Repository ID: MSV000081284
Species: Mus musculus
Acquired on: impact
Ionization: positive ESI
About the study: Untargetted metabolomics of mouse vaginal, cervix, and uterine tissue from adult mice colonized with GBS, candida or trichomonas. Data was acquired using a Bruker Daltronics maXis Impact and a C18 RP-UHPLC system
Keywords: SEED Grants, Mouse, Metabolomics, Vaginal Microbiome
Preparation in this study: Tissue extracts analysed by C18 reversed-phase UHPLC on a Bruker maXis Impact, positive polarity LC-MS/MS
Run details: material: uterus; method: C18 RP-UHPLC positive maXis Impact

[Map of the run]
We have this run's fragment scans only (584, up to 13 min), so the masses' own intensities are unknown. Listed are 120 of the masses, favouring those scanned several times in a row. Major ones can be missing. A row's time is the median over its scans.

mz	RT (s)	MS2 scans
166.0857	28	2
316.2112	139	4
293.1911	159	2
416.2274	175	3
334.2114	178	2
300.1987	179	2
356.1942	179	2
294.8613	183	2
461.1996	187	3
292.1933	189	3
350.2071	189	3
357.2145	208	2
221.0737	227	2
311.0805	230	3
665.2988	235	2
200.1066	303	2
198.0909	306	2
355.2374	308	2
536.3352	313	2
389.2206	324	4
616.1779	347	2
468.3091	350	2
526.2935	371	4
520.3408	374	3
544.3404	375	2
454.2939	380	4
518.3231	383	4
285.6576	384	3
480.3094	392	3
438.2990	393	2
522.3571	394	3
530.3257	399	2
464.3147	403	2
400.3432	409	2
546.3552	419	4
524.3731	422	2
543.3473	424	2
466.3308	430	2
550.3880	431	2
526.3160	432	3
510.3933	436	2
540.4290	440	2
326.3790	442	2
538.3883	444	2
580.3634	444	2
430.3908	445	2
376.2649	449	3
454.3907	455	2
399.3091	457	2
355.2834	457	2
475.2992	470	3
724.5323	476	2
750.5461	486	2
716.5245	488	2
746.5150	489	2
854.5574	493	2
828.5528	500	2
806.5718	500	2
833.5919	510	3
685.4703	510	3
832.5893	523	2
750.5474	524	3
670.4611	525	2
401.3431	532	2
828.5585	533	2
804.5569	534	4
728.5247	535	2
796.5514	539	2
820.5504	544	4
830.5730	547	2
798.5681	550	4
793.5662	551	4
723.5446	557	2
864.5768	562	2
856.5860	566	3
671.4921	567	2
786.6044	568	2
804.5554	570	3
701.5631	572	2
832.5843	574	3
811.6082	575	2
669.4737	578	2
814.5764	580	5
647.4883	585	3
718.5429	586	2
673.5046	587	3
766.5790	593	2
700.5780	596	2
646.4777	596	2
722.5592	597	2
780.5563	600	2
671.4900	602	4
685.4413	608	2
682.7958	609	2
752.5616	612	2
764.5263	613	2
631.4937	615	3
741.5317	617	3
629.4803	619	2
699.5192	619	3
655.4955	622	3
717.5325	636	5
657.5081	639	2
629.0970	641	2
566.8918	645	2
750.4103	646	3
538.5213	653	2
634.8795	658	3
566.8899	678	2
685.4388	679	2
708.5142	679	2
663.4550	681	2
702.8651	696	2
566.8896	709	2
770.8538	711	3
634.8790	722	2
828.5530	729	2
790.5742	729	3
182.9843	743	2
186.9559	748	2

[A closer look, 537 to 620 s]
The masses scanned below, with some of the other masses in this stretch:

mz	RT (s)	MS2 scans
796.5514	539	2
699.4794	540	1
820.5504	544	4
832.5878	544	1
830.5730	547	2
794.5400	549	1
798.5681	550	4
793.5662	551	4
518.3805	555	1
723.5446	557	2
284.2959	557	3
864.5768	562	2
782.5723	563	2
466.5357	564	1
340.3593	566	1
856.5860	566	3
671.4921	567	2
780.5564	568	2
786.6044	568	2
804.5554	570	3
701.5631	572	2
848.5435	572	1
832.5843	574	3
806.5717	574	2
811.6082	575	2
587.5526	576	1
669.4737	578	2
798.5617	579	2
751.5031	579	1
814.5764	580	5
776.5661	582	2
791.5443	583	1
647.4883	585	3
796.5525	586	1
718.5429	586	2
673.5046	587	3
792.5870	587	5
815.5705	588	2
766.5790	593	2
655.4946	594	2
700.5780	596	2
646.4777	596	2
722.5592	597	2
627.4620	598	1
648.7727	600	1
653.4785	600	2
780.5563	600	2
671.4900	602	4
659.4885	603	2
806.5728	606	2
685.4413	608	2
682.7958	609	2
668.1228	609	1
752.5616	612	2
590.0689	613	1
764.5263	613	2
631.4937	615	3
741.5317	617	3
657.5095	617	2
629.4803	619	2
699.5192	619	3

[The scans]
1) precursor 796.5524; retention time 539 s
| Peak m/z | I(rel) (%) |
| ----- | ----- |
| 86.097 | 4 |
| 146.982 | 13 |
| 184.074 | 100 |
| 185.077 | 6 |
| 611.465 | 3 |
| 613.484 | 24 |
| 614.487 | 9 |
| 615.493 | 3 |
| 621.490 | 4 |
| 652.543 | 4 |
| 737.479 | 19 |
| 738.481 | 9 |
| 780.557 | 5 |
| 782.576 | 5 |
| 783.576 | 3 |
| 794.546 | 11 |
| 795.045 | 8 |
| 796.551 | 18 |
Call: Ion formula probably C42H80NNaO9P+. Estimated probability 0.64.
Assigned peaks:
m/z 146.982 C2H5NaO4P+
m/z 796.551 C42H80NNaO9P+ (precursor)

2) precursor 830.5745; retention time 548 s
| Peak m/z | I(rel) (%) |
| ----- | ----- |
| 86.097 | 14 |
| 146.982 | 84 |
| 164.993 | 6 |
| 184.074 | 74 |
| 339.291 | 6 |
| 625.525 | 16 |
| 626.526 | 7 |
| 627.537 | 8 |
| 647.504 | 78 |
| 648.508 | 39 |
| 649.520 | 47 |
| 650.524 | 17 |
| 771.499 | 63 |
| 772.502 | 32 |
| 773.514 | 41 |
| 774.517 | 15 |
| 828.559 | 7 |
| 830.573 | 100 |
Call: Mass differences fit C3H9N to 771.499. Small ions: 86.097 C5H12N+.

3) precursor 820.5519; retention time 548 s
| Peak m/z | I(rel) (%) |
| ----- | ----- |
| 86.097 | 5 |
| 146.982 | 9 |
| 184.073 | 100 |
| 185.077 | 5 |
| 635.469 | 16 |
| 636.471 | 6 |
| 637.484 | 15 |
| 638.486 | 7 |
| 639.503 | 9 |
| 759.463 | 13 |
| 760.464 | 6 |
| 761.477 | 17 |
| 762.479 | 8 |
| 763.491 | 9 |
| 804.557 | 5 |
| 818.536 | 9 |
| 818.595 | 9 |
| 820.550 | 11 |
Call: Ion formula probably C44H80NNaO9P+. Estimated probability 0.81.
Assigned peaks:
m/z 86.097 C5H12N+
m/z 146.982 C2H5NaO4P+
m/z 635.469 C41H63O5+
m/z 820.550 C44H80NNaO9P+ (precursor)

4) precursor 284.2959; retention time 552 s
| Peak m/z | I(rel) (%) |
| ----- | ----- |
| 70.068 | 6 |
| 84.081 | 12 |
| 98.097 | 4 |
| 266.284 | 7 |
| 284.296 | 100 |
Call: C18H38NO+; most likely C18H37NO as [M+H]+. No structure assigned. Estimated probability 0.90.
Assigned peaks:
m/z 84.081 C5H10N+
m/z 98.097 C6H12N+
m/z 266.284 C18H36N+
m/z 284.296 C18H38NO+ (precursor)
Structure candidates for C18H37NO [M+H]+, most likely first:
1-piperidin-2-yltridecan-1-ol, CCCCCCCCCCCCC(O)C1CCCCN1, p=0.07
other, p=0.93

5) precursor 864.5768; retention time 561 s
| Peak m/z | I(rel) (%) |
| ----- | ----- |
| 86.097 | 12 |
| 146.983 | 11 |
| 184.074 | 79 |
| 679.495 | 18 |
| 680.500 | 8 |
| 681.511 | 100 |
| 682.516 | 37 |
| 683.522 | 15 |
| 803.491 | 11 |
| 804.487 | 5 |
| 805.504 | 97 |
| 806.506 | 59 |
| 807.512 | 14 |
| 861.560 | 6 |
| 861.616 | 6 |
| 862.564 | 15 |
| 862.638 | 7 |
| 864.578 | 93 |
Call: Mass differences fit C3H9N to 805.504. Small ions: 86.097 C5H12N+.

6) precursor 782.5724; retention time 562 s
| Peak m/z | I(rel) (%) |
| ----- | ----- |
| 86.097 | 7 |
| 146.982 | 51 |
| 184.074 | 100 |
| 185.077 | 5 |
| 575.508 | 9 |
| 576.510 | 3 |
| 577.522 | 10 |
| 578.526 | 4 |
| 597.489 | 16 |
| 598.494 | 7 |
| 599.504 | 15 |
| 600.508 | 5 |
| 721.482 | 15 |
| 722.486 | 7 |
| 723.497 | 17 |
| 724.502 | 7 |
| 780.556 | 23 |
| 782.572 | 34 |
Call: Ion formula probably C44H81NO8P+. Estimated probability 0.70. Class: Glycerophospholipids.
Assigned peaks:
m/z 86.097 C5H12N+
m/z 597.489 C39H65O4+
m/z 599.504 C39H67O4+
m/z 723.497 C41H72O8P+
m/z 782.572 C44H81NO8P+ (precursor)

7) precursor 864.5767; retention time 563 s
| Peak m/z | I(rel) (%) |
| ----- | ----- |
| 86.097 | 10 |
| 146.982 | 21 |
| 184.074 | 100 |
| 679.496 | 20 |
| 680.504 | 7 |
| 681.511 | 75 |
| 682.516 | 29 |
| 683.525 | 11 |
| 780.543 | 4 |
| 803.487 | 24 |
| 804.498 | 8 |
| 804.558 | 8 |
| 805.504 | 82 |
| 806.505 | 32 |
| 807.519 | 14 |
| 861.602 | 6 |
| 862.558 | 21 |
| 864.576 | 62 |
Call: Ion formula probably C46H84NNaO10P+. Estimated probability 0.65.
Assigned peaks:
m/z 86.097 C5H12N+
m/z 146.982 C2H5NaO4P+
m/z 679.496 C43H67O6+
m/z 807.519 C43H77NaO10P+
m/z 864.576 C46H84NNaO10P+ (precursor)

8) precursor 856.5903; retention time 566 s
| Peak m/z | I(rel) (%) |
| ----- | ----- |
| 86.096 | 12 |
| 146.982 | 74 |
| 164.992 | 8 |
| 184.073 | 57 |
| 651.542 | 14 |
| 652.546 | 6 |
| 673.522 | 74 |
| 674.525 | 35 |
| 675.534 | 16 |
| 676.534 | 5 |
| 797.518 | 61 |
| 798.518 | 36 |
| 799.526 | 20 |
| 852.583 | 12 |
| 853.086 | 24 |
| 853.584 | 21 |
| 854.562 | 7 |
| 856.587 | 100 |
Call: A weak lead: PC 40:6, C48H84NO8P, [M+Na]+. Estimated probability 0.54.
Assigned peaks:
m/z 86.096 C5H12N+
m/z 146.982 C2H5NaO4P+
m/z 164.992 C2H7NaO5P+
m/z 651.542 C38H77NaO4P+
m/z 673.522 C45H69O4+
m/z 798.518 C45H76NaO8P+•
m/z 856.587 C48H84NNaO8P+ (precursor)

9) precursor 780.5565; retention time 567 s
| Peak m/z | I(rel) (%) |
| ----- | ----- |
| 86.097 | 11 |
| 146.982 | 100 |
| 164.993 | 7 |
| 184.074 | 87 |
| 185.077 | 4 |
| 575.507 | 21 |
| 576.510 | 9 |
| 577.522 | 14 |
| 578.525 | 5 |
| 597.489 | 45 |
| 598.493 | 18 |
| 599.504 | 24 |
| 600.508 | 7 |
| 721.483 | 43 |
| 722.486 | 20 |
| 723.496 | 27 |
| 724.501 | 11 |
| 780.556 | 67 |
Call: Mass differences fit C3H9N to 721.483. Small ions: 86.097 C5H12N+.

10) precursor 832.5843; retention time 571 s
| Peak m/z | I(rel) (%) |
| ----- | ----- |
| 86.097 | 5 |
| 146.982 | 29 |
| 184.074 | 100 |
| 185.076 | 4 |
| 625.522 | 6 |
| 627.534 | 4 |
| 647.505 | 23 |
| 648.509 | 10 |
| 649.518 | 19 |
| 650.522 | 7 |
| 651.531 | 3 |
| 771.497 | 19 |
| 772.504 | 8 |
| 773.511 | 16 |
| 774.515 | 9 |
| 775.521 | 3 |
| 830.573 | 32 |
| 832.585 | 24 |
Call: Probably PC 40:7, C48H82NO8P, as [M+H]+. This scan alone may not settle the call. Estimated probability 0.79.
Assigned peaks:
m/z 86.097 C5H12N+
m/z 625.522 C41H69O4+
m/z 773.511 C45H74O8P+
m/z 832.585 C48H83NO8P+ (precursor)

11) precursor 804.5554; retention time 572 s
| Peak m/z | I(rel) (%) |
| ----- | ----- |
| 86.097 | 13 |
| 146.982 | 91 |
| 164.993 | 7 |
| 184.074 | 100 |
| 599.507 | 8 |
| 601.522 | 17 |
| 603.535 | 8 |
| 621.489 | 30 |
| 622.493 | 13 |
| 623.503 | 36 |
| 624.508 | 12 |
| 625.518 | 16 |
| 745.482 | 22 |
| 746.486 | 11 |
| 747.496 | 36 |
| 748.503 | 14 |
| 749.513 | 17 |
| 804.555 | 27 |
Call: Probably PC 38:7, C46H78NO8P, as [M+H]+. This scan alone may not settle the call. Estimated probability 0.74.
Assigned peaks:
m/z 86.097 C5H12N+
m/z 603.535 C39H71O4+
m/z 621.489 C41H65O4+
m/z 745.482 C43H70O8P+
m/z 747.496 C43H72O8P+
m/z 804.555 C46H79NO8P+ (precursor)

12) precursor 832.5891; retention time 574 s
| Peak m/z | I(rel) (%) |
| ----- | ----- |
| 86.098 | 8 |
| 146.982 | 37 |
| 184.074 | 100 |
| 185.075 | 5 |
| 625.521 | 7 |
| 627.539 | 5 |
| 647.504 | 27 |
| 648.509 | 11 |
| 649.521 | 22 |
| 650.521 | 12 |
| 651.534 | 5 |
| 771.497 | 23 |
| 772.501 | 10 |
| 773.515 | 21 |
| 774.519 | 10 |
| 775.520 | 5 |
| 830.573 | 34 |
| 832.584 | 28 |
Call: C48H83NO8P+; most likely C48H82NO8P as [M+H]+. No structure assigned. This scan alone may not settle the call. Estimated probability 0.83.
Assigned peaks:
m/z 625.521 C41H69O4+
m/z 649.521 C43H69O4+
m/z 773.515 C45H74O8P+
m/z 832.584 C48H83NO8P+ (precursor)

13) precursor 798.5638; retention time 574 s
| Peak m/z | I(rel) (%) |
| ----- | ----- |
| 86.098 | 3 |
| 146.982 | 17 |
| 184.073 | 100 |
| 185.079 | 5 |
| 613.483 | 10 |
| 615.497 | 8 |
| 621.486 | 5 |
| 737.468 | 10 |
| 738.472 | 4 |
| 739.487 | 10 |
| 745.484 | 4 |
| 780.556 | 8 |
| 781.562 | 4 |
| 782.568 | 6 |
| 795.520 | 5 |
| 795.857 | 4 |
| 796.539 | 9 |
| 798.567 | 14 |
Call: Probably PC 36:4;O, C44H80NO9P, as [M+H]+. Estimated probability 0.77.
Assigned peaks:
m/z 615.497 C39H67O5+
m/z 739.487 C41H72O9P+
m/z 780.556 C44H79NO8P+
m/z 798.567 C44H81NO9P+ (precursor)

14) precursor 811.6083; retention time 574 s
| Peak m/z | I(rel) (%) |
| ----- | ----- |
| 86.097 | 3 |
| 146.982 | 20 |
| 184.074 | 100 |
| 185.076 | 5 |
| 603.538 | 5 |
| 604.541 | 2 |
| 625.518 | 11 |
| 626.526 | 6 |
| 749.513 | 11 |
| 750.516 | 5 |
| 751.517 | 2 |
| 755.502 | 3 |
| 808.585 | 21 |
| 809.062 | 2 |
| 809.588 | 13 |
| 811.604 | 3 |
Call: Probably PC 38:4, C46H84NO8P, as [M+H]+. What was isolated is the M+1 isotope of that ion. Estimated probability 0.83.

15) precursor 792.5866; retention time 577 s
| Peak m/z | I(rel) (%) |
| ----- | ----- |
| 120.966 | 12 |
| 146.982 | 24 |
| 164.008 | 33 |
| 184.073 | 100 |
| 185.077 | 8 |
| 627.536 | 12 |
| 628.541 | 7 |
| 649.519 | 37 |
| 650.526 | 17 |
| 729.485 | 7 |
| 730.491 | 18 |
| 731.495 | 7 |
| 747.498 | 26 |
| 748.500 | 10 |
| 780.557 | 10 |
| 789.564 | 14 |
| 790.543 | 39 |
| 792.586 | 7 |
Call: Ion formula probably C46H83NO7P+. This scan alone may not settle the call.

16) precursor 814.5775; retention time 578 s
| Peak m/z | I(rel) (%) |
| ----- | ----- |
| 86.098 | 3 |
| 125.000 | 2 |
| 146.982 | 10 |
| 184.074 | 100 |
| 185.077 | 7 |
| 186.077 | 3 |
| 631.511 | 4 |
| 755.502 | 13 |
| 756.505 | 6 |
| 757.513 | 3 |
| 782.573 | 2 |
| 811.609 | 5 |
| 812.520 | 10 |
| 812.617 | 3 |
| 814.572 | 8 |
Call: Ion formula probably C46H82NNaO7P+. This ion alone may not settle the call. Estimated probability 0.67.
Assigned peaks:
m/z 146.982 C2H5NaO4P+
m/z 631.511 C43H67O3+
m/z 755.502 C43H73NaO7P+
m/z 814.572 C46H82NNaO7P+ (precursor)

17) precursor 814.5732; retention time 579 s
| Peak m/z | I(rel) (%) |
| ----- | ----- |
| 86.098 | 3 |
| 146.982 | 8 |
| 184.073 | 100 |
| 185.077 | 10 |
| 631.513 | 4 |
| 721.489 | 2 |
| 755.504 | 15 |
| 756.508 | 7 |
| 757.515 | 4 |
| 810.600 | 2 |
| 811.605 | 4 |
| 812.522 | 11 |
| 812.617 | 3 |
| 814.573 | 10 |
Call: Ion formula probably C46H82NNaO7P+. This ion alone may not settle the call. Estimated probability 0.82.
Assigned peaks:
m/z 146.982 C2H5NaO4P+
m/z 814.573 C46H82NNaO7P+ (precursor)

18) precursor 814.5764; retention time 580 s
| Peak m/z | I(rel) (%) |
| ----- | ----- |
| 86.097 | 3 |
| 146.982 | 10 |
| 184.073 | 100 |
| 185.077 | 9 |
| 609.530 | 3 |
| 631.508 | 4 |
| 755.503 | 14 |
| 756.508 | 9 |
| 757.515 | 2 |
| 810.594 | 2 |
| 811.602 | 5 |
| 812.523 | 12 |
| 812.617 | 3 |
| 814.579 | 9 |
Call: Ion formula probably C46H82NNaO7P+. This ion alone may not settle the call. Estimated probability 0.61.
Assigned peaks:
m/z 146.982 C2H5NaO4P+
m/z 814.579 C46H82NNaO7P+ (precursor)

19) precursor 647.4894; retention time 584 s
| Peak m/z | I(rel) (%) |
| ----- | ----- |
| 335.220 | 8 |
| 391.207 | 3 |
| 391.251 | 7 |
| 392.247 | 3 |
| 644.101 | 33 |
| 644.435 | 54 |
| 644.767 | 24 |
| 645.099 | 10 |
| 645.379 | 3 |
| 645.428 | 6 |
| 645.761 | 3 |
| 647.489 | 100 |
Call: Ion formula probably C37H68NaO7+. This scan alone may not settle the call. Much of the strong signal is not assigned to this ion.

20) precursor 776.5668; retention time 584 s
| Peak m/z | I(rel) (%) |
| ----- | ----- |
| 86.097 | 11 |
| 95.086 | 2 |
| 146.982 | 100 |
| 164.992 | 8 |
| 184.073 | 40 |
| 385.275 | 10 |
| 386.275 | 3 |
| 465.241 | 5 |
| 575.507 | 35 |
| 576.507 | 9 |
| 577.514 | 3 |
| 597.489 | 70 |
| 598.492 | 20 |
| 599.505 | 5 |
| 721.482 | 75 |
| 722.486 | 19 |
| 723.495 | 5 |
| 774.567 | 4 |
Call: Ion formula probably C45H79NO7P+. Much of the strong signal is not assigned to this ion.

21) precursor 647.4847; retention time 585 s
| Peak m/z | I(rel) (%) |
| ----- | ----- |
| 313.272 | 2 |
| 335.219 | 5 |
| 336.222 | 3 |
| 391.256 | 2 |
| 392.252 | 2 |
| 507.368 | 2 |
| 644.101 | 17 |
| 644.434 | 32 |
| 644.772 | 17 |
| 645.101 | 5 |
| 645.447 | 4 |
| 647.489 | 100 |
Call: Ion formula probably C37H68NaO7+. This scan alone may not settle the call.

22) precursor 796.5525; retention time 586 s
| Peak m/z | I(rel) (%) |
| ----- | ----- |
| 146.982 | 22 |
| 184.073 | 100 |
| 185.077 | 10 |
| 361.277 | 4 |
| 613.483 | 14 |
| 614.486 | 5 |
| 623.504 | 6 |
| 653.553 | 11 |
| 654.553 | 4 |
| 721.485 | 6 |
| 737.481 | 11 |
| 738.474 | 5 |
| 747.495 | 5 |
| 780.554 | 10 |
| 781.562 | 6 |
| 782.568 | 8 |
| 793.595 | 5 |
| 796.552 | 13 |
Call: Ion formula probably C42H80NNaO9P+. Estimated probability 0.64.
Assigned peaks:
m/z 146.982 C2H5NaO4P+
m/z 796.552 C42H80NNaO9P+ (precursor)

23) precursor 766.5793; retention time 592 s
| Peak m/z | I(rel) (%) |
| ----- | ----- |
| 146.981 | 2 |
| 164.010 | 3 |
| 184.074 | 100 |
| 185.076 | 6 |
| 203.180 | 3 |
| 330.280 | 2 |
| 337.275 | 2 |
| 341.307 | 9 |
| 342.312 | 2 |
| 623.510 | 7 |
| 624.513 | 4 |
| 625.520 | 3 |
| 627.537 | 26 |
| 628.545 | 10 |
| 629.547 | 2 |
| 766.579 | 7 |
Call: Ion formula probably C44H81NO7P+. Estimated probability 0.87. Class: Glycerophospholipids.
Assigned peaks:
m/z 624.513 C37H71NO4P+
m/z 627.537 C41H71O4+
m/z 628.545 C37H75NO4P+
m/z 766.579 C44H81NO7P+ (precursor)

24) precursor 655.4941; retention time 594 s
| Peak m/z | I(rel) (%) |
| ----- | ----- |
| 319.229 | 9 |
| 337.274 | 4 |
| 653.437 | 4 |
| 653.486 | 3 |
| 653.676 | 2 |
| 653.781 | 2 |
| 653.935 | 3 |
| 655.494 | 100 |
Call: Ion formula probably C39H68NaO6+. This scan alone may not settle the call.

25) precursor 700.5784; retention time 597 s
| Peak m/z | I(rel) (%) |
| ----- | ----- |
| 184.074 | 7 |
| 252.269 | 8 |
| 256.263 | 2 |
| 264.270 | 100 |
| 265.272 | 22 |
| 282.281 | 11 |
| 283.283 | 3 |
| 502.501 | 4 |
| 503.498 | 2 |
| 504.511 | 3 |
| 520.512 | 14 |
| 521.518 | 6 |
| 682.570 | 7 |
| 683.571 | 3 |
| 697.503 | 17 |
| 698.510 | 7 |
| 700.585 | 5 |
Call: A weak lead: HexCer 34:1;O2, C40H77NO8, [M+H]+. This scan alone may not settle the call. Estimated probability 0.53.
Assigned peaks:
m/z 252.269 C17H34N+
m/z 264.270 C18H34N+

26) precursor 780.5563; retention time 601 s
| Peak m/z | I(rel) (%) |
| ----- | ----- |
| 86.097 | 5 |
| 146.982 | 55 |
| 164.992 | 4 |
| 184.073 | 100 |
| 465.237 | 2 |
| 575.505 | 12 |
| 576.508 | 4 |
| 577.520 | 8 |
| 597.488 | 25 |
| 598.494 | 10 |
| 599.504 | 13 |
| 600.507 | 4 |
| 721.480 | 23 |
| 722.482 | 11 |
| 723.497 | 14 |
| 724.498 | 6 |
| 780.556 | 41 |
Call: Ion formula probably C42H80NNaO8P+. Estimated probability 0.62. Class: Glycerophospholipids.
Assigned peaks:
m/z 86.097 C5H12N+
m/z 146.982 C2H5NaO4P+
m/z 721.480 C39H71NaO8P+
m/z 780.556 C42H80NNaO8P+ (precursor)

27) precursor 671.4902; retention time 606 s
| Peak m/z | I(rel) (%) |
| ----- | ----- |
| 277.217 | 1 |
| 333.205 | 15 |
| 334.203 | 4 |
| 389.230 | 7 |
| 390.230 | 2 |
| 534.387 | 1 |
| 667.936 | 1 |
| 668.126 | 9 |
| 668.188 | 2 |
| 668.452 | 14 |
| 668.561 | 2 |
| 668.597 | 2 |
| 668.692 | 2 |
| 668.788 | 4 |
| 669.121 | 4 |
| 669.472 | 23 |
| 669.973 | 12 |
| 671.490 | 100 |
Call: C39H68NaO7+; most likely C39H68O7 as [M+Na]+. No structure assigned.

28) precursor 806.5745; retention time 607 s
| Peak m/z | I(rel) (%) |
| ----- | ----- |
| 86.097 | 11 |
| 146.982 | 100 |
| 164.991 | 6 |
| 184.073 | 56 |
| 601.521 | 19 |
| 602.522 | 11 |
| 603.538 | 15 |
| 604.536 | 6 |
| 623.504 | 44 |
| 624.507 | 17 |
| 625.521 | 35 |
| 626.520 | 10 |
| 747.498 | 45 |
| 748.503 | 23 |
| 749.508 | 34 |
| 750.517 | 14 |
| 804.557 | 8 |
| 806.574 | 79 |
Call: Ion formula C46H81NO8P+; adduct and structure open. Estimated probability 0.95. Class: Glycerophospholipids.
Assigned peaks:
m/z 86.097 C5H12N+
m/z 602.522 C39H70O4+•
m/z 625.521 C41H69O4+
m/z 747.498 C43H72O8P+
m/z 748.503 C43H73O8P+•
m/z 749.508 C43H74O8P+
m/z 806.574 C46H81NO8P+ (precursor)

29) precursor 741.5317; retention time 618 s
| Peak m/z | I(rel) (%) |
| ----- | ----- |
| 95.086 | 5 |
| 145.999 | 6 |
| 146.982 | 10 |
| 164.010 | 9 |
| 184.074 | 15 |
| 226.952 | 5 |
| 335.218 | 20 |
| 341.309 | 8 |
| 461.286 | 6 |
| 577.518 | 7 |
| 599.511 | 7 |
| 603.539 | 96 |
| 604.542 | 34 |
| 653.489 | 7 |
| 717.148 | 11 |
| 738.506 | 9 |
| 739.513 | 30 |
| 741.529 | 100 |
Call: Small ions: 95.086 C7H11+.

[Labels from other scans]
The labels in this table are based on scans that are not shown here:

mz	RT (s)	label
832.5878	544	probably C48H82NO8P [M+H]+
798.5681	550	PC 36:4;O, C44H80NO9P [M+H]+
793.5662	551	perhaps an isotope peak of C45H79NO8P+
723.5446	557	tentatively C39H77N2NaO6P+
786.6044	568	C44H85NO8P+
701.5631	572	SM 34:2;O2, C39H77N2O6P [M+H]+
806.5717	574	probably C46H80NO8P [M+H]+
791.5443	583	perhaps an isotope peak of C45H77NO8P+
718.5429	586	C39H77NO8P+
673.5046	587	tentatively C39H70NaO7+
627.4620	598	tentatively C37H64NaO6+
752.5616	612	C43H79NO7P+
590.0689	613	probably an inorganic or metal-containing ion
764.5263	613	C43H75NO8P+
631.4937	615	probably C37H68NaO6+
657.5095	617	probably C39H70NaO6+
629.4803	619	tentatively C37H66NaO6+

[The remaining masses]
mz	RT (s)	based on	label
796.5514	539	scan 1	tentatively C42H80NNaO9P+
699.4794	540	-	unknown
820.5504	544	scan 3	tentatively C44H80NNaO9P+
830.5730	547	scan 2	unknown
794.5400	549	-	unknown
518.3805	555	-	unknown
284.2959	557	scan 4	probably C18H37NO [M+H]+
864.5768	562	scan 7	tentatively C46H84NNaO10P+
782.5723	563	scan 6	tentatively C44H81NO8P+
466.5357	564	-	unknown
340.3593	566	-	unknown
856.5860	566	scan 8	tentatively PC 40:6, C48H84NO8P [M+Na]+
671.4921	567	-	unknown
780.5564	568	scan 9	unknown
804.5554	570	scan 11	likely PC 38:7, C46H78NO8P [M+H]+
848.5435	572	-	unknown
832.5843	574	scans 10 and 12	likely PC 40:7, C48H82NO8P [M+H]+
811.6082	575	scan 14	perhaps an isotope peak of C46H85NO8P+
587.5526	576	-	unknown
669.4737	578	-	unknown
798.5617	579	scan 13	likely PC 36:4;O, C44H80NO9P [M+H]+
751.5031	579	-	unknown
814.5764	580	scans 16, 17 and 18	tentatively C46H82NNaO7P+
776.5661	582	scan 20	tentatively C45H79NO7P+ (the spectrum may be mixed)
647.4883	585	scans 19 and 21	tentatively C37H68NaO7+ (the spectrum may be mixed)
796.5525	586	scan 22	tentatively C42H80NNaO9P+
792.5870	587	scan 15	tentatively C46H83NO7P+
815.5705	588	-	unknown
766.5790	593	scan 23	tentatively C44H81NO7P+
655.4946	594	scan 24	tentatively C39H68NaO6+
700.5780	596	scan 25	tentatively HexCer 34:1;O2, C40H77NO8 [M+H]+
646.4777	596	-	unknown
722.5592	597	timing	probably [M+Na]+ of the molecule that gives 700.5780 (tentatively HexCer 34:1;O2)
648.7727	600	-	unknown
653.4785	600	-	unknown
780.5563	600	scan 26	tentatively C42H80NNaO8P+
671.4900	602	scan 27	probably C39H68O7 [M+Na]+
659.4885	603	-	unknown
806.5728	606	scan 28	C46H81NO8P+
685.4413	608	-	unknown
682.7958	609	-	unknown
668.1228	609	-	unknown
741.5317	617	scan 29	unknown
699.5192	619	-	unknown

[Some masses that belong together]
- At 596 s, 2 masses probably come from one molecule, tentatively HexCer 34:1;O2 (C40H77NO8): 700.5780 [M+H]+ and 722.5592 [M+Na]+.